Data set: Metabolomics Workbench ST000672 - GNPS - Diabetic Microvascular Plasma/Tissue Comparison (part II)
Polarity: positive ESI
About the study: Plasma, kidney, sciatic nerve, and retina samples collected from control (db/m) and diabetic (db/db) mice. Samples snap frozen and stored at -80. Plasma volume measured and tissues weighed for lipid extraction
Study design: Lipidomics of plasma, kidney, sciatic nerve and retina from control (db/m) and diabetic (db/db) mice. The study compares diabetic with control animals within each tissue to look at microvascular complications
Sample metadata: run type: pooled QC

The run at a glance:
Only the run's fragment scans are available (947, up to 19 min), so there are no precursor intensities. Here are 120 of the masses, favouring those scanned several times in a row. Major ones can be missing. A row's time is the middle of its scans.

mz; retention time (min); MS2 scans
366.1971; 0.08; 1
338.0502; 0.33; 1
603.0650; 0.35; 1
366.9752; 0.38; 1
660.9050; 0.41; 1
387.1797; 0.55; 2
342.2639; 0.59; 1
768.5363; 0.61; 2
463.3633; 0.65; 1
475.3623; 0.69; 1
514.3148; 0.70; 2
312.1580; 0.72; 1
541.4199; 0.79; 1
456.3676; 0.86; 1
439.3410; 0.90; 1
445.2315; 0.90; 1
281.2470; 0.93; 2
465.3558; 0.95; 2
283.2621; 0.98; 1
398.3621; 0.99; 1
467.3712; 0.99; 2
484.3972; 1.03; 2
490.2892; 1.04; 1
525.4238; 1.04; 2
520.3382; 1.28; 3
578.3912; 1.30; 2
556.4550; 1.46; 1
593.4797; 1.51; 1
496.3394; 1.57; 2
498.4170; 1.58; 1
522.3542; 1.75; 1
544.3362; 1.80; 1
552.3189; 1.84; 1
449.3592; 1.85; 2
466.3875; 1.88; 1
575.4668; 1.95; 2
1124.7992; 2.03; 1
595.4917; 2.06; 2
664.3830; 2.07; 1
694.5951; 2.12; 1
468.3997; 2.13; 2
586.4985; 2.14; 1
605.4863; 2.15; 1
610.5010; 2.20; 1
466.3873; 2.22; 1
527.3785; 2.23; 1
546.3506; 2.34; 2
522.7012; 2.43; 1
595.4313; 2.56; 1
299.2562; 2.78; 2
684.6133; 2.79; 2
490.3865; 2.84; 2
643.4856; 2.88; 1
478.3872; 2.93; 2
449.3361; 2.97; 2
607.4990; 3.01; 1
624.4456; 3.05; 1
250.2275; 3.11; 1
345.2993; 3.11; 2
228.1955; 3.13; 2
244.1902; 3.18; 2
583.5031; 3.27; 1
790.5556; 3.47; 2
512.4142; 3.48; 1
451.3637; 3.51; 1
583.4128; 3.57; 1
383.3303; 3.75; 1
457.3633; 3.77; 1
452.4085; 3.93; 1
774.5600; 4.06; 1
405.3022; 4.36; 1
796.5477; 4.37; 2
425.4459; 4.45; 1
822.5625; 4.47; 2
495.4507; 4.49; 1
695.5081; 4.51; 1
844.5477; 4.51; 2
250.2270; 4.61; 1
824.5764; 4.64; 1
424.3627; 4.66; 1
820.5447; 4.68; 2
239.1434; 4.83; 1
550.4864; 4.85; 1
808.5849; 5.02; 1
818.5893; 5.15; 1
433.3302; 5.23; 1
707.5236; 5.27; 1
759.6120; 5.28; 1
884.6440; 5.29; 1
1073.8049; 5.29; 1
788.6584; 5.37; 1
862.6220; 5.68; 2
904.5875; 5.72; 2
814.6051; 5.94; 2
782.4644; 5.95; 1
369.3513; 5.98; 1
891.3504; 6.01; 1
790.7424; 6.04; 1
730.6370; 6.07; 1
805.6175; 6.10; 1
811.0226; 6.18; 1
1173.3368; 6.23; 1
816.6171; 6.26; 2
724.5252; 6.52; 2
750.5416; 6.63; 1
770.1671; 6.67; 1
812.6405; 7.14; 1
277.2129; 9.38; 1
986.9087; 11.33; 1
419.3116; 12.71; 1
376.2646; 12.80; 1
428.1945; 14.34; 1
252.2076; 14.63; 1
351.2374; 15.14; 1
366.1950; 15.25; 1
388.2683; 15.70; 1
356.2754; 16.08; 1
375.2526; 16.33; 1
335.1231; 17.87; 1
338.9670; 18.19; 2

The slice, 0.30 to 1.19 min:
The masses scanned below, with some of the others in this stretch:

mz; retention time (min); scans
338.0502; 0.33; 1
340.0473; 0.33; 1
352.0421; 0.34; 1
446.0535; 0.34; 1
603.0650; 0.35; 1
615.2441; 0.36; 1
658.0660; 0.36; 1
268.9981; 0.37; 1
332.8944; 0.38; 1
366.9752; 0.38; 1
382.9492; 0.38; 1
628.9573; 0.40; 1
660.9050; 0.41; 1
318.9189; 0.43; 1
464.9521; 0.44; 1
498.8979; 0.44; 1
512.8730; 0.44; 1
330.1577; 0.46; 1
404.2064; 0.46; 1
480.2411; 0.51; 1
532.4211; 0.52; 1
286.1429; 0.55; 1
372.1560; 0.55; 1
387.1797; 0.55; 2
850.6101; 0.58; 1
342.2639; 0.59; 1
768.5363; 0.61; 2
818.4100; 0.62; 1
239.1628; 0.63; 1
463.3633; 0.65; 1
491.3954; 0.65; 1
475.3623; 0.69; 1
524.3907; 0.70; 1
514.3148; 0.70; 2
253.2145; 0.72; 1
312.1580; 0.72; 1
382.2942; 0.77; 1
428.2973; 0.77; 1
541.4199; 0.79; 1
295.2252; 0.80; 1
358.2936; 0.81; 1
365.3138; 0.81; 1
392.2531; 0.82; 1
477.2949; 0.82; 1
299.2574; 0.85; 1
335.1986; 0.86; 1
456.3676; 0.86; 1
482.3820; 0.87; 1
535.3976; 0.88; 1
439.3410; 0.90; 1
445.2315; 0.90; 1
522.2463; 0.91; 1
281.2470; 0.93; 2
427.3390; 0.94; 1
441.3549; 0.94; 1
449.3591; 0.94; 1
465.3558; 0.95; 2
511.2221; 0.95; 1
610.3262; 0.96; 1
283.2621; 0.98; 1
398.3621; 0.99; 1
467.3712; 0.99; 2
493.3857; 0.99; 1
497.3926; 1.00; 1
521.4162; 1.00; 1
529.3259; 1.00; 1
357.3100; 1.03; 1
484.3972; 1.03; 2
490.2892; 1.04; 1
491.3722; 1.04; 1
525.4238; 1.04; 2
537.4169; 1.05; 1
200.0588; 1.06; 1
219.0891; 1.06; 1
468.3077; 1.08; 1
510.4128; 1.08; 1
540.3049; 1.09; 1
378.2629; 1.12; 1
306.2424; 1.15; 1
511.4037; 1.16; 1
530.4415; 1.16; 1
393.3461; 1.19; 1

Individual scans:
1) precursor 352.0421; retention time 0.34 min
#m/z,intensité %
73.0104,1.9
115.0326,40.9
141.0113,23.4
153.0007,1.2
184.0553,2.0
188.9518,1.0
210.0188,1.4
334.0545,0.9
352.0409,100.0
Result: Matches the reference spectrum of Meloxicam. Formula C14H13N3O4S2, ion [M+H]+, structure Cc1cnc(NC(=O)C2=C(O)c3ccccc3S(=O)(=O)N2C)s1. Alternative with the same formula: Cc1cnc(NC(=O)C2C(=O)c3ccccc3S(=O)(=O)N2C)s1. (Benzothiazines).
Peaks:
  73.0104 = C3H5S+
  115.0326 = C4H7N2S+
  141.0113 = C5H5N2OS+
  153.0007 = C7H5O2S+
  352.0409 = C14H14N3O4S2+ precursor

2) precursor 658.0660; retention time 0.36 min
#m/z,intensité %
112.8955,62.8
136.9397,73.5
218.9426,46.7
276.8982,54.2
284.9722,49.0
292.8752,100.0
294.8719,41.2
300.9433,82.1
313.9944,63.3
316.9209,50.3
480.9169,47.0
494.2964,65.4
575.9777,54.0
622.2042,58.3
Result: Reads as inorganic or metal-containing ion.

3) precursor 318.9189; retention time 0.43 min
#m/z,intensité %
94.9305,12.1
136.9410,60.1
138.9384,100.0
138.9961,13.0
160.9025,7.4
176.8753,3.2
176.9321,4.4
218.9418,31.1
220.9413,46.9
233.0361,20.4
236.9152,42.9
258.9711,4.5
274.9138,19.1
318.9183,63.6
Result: Reads as inorganic or metal-containing ion.

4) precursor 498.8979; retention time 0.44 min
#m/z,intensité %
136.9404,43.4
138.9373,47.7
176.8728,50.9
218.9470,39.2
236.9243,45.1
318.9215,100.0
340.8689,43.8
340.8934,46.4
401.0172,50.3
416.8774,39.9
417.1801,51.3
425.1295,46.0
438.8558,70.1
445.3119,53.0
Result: Reads as salt cluster ion.

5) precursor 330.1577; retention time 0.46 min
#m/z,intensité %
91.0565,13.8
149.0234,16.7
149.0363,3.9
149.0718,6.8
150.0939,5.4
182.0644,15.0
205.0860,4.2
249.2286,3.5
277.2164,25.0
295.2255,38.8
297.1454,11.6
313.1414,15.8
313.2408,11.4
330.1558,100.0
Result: Formula: undetermined. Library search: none.

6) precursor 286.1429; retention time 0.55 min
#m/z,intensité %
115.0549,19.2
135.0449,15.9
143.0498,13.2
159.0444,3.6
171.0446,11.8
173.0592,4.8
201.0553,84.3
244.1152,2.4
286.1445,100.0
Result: Neutral formula C17H19NO3 ([M+H]+); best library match Piperine, SMILES O=C(C=CC=Cc1ccc2c(c1)OCO2)N1CCCCC1. A positional isomer or stereoisomer could give the same spectrum. Compound class: Alkaloids and derivatives.
Peaks:
  115.0549 = C9H7+
  135.0449 = C8H7O2+
  143.0498 = C10H7O+
  159.0444 = C10H7O2+
  171.0446 = C11H7O2+
  173.0592 = C11H9O2+
  201.0553 = C12H9O3+ (loss of C5H11N)
  286.1445 = C17H20NO3+ precursor

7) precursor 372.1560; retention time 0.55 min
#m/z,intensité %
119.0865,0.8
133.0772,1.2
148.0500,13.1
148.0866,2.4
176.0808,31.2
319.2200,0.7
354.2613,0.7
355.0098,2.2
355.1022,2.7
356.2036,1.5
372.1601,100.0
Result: Low-mass fragments fit 148.0866 C8H10N3+. Tentative formulas, best first: C20H18N7O+, score 0.25. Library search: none.

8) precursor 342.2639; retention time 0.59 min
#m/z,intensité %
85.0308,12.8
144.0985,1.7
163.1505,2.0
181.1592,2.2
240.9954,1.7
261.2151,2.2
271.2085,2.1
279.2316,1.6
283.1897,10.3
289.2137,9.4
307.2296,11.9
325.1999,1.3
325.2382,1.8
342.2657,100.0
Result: Ion formula probably C19H36NO4+.

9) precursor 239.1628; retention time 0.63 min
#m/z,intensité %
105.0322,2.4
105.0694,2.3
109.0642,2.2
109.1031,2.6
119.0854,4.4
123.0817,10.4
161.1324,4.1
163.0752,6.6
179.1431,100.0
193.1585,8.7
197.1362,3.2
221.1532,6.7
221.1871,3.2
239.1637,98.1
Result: Ion C14H23O3+, likely [M+H]+ of C14H22O3; structure open.
Peaks:
  119.0854 = C9H11+
  161.1324 = C12H17+ (loss of C2H6O3)
  179.1431 = C12H19O+ (loss of C2H4O2)
  193.1585 = C13H21O+ (loss of CH2O2)
  221.1532 = C14H21O2+ (loss of H2O)
  239.1637 = C14H23O3+ precursor

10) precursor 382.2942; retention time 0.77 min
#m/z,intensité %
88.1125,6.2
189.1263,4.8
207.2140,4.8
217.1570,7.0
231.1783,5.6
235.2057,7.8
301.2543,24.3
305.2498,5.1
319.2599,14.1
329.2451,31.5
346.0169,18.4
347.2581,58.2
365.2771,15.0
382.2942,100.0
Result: The ion is C22H40NO4+.
Peaks:
  235.2057 = C16H27O+
  301.2543 = C21H33O+
  347.2581 = C22H35O3+ (loss of H2O + NH3)
  382.2942 = C22H40NO4+ precursor

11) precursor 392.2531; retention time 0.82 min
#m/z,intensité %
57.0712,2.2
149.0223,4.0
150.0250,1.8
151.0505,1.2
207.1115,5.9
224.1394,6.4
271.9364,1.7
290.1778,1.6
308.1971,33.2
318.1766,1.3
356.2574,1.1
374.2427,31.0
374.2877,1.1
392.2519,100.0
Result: Neutral losses: H2O to 374.2427. Tentative formulas, best first: C21H34N3O4+, score 0.92. The first would be C21H33N3O4 as [M+H]+. Assuming C21H34N3O4+: assigned product ions: 374.2427 C21H32N3O3+, 308.1971 C16H26N3O3+, 224.1394 C11H18N3O2+. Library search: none.

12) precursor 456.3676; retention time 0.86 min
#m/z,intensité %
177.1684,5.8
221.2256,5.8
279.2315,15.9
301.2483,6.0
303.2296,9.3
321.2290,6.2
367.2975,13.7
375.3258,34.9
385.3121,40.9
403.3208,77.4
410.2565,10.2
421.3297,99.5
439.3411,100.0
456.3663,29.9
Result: The ion is C26H50NO5+.
Peaks:
  221.2256 = C16H29+
  279.2315 = C18H31O2+
  375.3258 = C25H43O2+
  385.3121 = C26H41O2+
  403.3208 = C26H43O3+ (loss of 2 H2O + NH3)
  421.3297 = C26H45O4+ (loss of H2O + NH3)
  439.3411 = C26H47O5+ (loss of NH3)
  456.3663 = C26H50NO5+ precursor

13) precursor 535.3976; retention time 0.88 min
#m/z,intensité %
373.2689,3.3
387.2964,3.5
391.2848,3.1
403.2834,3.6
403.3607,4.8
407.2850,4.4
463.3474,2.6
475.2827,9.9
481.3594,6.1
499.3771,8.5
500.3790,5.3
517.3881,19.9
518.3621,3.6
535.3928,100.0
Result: Neutral losses: H2O to 517.3881, 2 H2O to 499.3771. Formula: undetermined. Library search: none.

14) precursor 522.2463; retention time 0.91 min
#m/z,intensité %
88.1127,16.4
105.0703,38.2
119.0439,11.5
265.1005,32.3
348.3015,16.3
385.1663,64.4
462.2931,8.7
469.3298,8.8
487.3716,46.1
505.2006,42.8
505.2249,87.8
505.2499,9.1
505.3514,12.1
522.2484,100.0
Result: Low-mass fragments fit 105.0703 C8H9+, 88.1127 C5H14N+. Formula: undetermined. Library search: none.

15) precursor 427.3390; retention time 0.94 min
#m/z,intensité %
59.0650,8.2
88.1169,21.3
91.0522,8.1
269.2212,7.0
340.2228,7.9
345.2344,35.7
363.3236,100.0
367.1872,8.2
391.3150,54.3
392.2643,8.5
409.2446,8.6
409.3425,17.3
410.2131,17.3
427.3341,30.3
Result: Neutral losses: CH2O2 + H2O to 363.3236. Formula: undetermined. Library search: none.

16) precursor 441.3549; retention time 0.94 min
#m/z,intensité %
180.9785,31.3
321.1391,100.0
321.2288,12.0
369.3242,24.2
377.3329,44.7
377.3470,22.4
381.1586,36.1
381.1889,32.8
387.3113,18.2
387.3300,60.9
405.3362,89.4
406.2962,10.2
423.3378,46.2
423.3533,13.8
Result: Neutral losses: 2 H2O to 405.3362. Formula: undetermined. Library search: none.

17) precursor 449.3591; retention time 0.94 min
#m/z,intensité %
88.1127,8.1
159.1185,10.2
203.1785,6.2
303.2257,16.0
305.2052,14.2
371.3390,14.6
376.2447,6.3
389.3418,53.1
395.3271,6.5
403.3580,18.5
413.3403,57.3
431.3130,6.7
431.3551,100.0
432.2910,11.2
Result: Neutral losses: 2 H2O to 413.3403. Low-mass fragments fit 88.1127 C5H14N+. Tentative formulas, best first: C28H49O4+, score 0.18. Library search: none.

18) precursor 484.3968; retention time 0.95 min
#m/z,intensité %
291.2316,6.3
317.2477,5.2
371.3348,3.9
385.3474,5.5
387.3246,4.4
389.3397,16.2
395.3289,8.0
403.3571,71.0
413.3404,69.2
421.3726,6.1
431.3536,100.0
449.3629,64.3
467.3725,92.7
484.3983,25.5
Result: Ion formula probably C28H54NO5+.
Peaks:
  385.3474 = C27H45O+
  387.3246 = C26H43O2+
  403.3571 = C27H47O2+
  413.3404 = C28H45O2+
  431.3536 = C28H47O3+ (loss of 2 H2O + NH3)
  449.3629 = C28H49O4+ (loss of H2O + NH3)
  467.3725 = C28H51O5+ (loss of NH3)
  484.3983 = C28H54NO5+ precursor

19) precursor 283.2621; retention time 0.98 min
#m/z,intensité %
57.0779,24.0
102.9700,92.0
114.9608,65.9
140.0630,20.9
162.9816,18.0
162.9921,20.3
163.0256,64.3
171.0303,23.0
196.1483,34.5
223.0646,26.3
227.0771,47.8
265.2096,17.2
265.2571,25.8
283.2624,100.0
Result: Ion formula probably C18H35O2+. Some main peaks are unassigned, so the spectrum may be mixed.

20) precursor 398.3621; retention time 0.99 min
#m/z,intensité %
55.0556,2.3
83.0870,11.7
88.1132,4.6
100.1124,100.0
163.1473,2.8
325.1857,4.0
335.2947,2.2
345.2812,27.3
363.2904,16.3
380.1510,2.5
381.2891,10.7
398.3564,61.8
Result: Low-mass fragments fit 100.1124 C6H14N+. Tentative formulas, best first: C24H48NO3+, score 0.27. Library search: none.

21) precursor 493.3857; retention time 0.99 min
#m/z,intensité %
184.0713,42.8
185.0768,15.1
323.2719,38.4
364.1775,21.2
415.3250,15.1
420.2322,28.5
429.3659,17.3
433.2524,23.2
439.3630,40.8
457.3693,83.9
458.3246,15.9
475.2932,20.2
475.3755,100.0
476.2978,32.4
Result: Neutral losses: H2O to 475.3755. Formula: undetermined. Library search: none.

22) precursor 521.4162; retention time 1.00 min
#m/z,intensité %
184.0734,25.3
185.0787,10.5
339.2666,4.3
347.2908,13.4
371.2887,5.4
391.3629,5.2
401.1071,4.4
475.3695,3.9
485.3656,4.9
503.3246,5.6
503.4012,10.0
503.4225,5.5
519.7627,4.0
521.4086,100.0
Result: Formula: undetermined. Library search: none.

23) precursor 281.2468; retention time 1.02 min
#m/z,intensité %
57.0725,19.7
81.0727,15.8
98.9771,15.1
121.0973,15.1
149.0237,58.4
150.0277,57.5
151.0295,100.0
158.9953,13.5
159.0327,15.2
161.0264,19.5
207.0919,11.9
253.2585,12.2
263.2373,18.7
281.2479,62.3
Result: Ion formula probably C18H33O2+. This scan alone may not settle the call. Some main peaks are unassigned, so the spectrum may be mixed.

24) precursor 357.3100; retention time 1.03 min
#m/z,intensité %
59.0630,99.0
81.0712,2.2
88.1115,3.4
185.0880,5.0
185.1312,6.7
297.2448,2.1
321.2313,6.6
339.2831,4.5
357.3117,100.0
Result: Ion formula probably C20H41N2O3+. This ion alone may not settle the call.

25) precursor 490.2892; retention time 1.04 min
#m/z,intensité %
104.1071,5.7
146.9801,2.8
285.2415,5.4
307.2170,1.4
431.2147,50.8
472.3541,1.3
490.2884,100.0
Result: The ion is C22H46NNaO7P+. This ion alone may not settle the call.

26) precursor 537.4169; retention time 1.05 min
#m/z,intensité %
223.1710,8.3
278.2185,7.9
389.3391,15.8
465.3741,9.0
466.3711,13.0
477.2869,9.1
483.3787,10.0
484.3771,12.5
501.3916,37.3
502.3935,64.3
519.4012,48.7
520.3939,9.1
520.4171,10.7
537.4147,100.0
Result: Neutral losses: NH3 to 520.3939. Formula: undetermined. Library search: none.

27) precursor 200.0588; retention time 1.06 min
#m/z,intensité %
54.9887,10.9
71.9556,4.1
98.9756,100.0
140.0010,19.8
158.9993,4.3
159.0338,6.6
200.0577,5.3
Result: Probably not a sample metabolite as such: calcium adduct ion, CaC7H14NO3+.

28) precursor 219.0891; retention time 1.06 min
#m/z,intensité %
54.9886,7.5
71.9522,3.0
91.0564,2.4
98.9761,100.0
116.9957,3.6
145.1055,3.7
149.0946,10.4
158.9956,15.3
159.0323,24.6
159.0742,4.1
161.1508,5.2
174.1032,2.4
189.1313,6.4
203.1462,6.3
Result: Reads as metal adduct ion.

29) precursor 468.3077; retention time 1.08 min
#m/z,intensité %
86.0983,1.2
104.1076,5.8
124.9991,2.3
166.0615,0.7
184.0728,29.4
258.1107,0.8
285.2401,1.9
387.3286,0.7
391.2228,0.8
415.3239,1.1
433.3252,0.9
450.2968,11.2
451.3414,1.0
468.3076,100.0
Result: Level 3: LPC 14:0 | C22H46NO7P | [M+H]+. The spectrum gives chain length, not branching or attachment site.
Peaks:
  104.1076 = C5H14NO+
  124.9991 = C2H6O4P+
  184.0728 = C5H15NO4P+
  450.2968 = C22H45NO6P+ (loss of H2O)
  468.3076 = C22H47NO7P+ precursor

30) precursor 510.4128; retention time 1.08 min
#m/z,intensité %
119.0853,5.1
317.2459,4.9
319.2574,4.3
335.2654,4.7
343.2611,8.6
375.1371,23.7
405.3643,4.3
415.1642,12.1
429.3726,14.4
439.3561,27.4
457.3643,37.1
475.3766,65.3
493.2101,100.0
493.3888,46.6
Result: Neutral losses: NH3 to 493.3888, H2O + NH3 to 475.3766. Low-mass fragments fit 119.0853 C9H11+. Formula: undetermined. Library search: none.

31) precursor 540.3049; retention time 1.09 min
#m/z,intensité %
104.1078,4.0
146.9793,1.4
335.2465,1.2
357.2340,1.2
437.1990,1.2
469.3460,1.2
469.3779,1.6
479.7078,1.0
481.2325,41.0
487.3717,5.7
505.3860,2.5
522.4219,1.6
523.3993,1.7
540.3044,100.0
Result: Ion formula probably C26H48NNaO7P+. The call may need more than this one scan.
Peaks:
  104.1078 = C5H14NO+
  481.2325 = C23H39NaO7P+ (loss of C3H9N)
  540.3044 = C26H48NNaO7P+ precursor

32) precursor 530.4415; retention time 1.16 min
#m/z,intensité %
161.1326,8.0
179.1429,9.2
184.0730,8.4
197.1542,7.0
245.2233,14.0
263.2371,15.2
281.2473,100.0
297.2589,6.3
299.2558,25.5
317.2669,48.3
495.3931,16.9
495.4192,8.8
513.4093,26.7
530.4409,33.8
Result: Ion C30H60NO6+, likely [M+NH4]+ of C30H56O6; structure open.

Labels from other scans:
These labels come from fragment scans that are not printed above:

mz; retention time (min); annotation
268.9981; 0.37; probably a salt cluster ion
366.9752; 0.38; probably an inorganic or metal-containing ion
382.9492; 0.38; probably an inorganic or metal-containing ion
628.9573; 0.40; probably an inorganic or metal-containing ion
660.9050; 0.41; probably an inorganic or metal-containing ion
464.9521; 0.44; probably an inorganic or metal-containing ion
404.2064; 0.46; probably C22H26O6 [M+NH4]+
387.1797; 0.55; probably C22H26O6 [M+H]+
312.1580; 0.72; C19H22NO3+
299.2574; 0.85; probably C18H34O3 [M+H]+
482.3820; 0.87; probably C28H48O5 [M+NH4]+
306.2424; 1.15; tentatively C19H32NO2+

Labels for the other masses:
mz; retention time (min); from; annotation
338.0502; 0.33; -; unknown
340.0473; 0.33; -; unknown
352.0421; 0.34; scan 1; putatively Meloxicam or an isomer, C14H13N3O4S2 [M+H]+
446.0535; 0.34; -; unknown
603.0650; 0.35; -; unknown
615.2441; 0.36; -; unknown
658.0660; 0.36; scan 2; probably an inorganic or metal-containing ion
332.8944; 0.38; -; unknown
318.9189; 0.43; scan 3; probably an inorganic or metal-containing ion
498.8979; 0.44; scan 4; probably a salt cluster ion
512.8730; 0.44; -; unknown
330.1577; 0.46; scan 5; unknown
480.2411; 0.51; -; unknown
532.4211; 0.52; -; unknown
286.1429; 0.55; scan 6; putatively Piperine, C17H19NO3 [M+H]+
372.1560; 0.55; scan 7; unknown
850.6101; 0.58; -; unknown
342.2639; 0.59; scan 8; tentatively C19H36NO4+
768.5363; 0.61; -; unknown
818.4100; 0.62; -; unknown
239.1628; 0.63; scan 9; probably C14H22O3 [M+H]+
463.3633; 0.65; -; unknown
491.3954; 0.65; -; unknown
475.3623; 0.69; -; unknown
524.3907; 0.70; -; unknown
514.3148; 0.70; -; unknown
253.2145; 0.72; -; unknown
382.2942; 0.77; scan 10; C22H40NO4+
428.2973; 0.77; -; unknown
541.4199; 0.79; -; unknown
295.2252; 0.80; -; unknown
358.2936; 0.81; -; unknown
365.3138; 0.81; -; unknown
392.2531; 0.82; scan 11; unknown
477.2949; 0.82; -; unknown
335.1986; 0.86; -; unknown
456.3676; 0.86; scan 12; C26H50NO5+
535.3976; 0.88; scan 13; unknown
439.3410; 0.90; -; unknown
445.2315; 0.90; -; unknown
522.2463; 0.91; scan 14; unknown
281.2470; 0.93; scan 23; tentatively C18H33O2+ (the spectrum may be mixed)
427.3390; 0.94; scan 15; unknown
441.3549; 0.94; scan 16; unknown
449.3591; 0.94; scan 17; unknown
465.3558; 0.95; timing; probably [M+H]+ of the molecule that gives 482.3820 (C28H48O5)
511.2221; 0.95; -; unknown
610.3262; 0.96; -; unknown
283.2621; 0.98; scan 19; tentatively C18H35O2+ (the spectrum may be mixed)
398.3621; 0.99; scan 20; unknown
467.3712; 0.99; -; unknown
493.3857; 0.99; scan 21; unknown
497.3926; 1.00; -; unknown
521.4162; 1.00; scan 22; unknown
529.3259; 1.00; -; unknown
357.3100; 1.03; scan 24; tentatively C20H41N2O3+
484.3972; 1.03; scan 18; tentatively C28H54NO5+
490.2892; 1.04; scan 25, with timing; probably [M+Na]+ of the molecule that gives 468.3077 (LPC 14:0)
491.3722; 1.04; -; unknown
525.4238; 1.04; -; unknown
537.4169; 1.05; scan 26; unknown
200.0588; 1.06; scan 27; probably a calcium adduct ion
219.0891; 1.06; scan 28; probably a metal adduct ion
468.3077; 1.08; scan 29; LPC 14:0, C22H46NO7P [M+H]+
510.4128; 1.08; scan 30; unknown
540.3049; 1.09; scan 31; tentatively C26H48NNaO7P+
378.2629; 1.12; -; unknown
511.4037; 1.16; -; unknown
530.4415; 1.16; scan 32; probably C30H56O6 [M+NH4]+
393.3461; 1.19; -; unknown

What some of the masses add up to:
- At 0.87 min, 2 masses probably come from one molecule, C28H48O5: 482.3820 [M+NH4]+ and 465.3558 [M+H]+.
- At 1.08 min, 2 masses probably come from one molecule, LPC 14:0 (C22H46NO7P): 468.3077 [M+H]+ and 490.2892 [M+Na]+.